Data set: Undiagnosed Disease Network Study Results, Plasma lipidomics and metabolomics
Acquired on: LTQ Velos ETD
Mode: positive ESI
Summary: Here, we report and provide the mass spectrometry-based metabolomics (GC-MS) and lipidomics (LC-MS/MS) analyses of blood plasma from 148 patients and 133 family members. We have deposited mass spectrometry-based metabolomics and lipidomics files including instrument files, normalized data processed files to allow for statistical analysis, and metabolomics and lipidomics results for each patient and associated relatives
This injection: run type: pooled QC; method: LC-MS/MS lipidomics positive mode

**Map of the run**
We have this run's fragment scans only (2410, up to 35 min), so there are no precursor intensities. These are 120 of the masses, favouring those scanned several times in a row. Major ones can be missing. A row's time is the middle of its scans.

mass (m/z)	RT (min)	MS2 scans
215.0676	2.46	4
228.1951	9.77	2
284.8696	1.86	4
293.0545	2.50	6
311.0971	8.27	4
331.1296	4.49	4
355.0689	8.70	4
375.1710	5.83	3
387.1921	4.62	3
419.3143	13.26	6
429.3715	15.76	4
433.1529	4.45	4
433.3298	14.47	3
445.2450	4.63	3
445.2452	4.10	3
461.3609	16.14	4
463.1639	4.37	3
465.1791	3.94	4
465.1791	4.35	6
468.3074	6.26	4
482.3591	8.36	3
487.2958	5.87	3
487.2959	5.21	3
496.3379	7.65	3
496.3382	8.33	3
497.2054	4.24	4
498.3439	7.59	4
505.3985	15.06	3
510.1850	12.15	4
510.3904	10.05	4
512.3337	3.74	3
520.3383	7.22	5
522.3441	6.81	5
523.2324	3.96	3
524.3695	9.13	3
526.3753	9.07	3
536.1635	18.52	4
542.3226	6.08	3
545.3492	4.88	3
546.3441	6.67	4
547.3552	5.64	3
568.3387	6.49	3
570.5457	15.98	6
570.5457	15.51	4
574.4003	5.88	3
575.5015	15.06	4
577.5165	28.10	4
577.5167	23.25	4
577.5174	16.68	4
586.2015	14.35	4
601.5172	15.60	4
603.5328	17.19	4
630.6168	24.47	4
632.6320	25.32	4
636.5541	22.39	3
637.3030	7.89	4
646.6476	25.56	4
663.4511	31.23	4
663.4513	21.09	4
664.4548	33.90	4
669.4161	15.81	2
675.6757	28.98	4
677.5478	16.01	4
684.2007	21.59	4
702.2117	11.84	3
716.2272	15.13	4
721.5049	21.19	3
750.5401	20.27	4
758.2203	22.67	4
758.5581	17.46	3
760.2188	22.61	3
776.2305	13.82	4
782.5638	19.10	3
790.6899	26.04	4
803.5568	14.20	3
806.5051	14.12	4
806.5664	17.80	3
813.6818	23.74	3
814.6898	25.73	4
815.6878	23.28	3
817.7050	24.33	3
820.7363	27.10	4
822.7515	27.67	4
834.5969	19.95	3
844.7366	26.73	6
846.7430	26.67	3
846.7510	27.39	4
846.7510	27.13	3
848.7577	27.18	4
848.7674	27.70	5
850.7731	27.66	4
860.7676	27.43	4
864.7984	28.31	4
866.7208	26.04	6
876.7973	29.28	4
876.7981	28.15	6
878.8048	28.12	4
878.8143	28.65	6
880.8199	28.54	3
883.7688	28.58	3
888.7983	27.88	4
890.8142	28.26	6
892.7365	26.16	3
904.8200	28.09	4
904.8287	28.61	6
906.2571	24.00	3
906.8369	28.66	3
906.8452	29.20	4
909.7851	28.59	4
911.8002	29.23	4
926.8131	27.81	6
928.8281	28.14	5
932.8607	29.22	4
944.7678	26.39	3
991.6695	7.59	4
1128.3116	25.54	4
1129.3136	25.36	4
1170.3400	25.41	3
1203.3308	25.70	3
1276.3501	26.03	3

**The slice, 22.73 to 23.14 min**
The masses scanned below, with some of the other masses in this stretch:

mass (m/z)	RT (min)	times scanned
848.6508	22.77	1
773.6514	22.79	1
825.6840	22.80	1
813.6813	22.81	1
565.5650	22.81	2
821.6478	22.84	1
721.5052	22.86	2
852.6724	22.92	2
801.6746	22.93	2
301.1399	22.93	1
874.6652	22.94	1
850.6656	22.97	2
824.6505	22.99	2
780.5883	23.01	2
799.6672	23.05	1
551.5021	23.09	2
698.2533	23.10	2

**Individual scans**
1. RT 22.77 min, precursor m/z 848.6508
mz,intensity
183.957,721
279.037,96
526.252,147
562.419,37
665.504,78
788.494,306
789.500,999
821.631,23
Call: Ion formula probably C50H91NO7P+. A better scan would help confirm this. Much of the strong signal is not assigned to this ion.

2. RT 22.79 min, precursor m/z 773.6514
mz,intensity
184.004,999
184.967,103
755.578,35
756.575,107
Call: Ion formula probably C44H90N2O6P+.

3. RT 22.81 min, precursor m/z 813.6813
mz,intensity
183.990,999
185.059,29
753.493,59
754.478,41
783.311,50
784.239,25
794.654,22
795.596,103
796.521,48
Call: Ion formula C47H94N2O6P+; adduct and structure open. A better scan would help confirm this. Much of the strong signal is not assigned to this ion.

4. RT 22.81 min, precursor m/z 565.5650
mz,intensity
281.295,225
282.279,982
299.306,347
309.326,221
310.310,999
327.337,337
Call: Likely N-[2-(hexadecanoylamino)ethyl]octadecanamide, CCCCCCCCCCCCCCCCCC(=O)NCCNC(=O)CCCCCCCCCCCCCCC or a close isomer (C36H72N2O2, [M+H]+). Likely class: Fatty Acyls.
Annotated peaks:
- m/z 281.295 C18H37N2+
- m/z 282.279 C18H36NO+
- m/z 299.306 C18H39N2O+
- m/z 309.326 C20H41N2+
- m/z 310.310 C20H40NO+
- m/z 327.337 C20H43N2O+

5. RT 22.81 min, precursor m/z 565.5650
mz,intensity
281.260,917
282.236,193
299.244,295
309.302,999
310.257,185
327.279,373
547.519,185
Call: Ion formula C36H73N2O2+; adduct and structure open. A better scan would help confirm this.

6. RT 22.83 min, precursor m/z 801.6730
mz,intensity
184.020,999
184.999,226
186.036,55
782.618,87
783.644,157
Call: Ion formula probably C46H92N2O6P+. What was isolated is the M+2 isotope of that ion.

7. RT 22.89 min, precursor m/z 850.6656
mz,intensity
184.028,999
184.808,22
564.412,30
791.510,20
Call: A weak lead: PC 42:3, C50H94NO8P, [M+H-H2O]+.
Annotated peaks:
- m/z 184.028 C8H9O3P+•

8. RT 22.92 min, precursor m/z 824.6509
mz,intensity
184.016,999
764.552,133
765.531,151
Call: C48H91NO7P+; most likely C48H90NO7P as [M+H]+. No structure assigned. A better scan would help confirm this.
Annotated peaks:
- m/z 184.016 C7H7NO3P+

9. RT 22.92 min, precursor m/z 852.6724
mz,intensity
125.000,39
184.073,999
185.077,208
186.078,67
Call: Likely the lipid PC O-42:5 (C50H92NO7P, [M+H]+). What was isolated is the M+2 isotope of that ion.

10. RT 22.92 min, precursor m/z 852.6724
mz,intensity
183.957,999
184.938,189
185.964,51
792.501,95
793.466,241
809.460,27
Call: Ion formula probably C50H93NO7P+. What was isolated is the M+2 isotope of that ion.

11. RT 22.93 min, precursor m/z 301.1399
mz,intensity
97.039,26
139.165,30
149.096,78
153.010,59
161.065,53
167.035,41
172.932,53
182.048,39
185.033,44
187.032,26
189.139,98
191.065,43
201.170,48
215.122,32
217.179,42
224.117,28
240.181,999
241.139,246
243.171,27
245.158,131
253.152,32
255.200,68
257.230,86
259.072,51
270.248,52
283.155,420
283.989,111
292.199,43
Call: Ion formula probably C16H22NaO4+. A better scan would help confirm this.

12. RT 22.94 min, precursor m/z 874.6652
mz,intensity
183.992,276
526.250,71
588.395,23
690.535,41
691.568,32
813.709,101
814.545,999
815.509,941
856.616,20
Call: Ion formula probably C52H93NO7P+. A better scan would help confirm this. Much of the strong signal is not assigned to this ion.

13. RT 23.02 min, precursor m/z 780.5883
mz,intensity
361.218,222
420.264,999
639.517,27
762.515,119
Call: Ion formula C45H83NO7P+; adduct and structure open. Likely class: Glycerophospholipids. A better scan would help confirm this.

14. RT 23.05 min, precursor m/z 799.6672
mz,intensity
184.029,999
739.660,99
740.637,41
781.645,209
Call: Ion formula probably C46H92N2O6P+. A better scan would help confirm this.

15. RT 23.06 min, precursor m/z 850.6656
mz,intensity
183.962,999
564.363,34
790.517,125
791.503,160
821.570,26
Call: Ion formula probably C50H93NO7P+. A better scan would help confirm this.

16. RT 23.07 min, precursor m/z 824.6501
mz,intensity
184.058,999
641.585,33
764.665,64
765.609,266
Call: Ion formula probably C48H91NO7P+. A better scan would help confirm this.

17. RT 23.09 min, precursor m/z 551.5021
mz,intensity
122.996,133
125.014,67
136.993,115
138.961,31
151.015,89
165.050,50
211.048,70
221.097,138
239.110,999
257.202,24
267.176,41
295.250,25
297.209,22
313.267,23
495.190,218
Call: Ion formula C35H67O4+; adduct and structure open. A better scan would help confirm this.

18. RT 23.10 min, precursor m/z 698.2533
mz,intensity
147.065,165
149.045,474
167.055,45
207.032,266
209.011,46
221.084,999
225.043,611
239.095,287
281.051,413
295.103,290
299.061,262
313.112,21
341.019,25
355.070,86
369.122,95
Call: By mass alone: 149.045 C5H9O5+, 147.065 C6H11O4+.

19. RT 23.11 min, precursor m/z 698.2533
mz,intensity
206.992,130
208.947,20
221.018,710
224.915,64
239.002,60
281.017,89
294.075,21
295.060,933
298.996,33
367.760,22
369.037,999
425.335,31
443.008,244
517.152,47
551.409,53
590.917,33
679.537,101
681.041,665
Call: Likely siloxane background ion. A better scan would help confirm this.

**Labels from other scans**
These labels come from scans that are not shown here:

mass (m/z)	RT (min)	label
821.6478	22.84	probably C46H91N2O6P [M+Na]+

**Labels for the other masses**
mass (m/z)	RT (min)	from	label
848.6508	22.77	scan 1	tentatively C50H91NO7P+ (the spectrum may be mixed)
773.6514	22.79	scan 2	tentatively C44H90N2O6P+
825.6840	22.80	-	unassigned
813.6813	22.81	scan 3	probably C47H94N2O6P+ (the spectrum may be mixed)
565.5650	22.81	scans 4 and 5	likely N-[2-(hexadecanoylamino)ethyl]octadecanamide or an isomer, C36H72N2O2 [M+H]+, usually a lab contaminant
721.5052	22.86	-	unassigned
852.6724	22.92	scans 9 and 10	perhaps an isotope peak of C50H93NO7P+
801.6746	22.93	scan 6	perhaps an isotope peak of C46H92N2O6P+
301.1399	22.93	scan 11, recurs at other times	tentatively C16H22NaO4+ (perhaps background, or a peak's tail)
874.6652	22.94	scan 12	tentatively C52H93NO7P+ (the spectrum may be mixed)
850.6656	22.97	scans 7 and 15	tentatively PC 42:3, C50H94NO8P [M+H-H2O]+
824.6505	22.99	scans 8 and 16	probably C48H90NO7P [M+H]+
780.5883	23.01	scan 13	probably C45H83NO7P+
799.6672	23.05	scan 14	tentatively C46H92N2O6P+
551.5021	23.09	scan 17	probably C35H67O4+
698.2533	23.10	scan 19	probably a siloxane background ion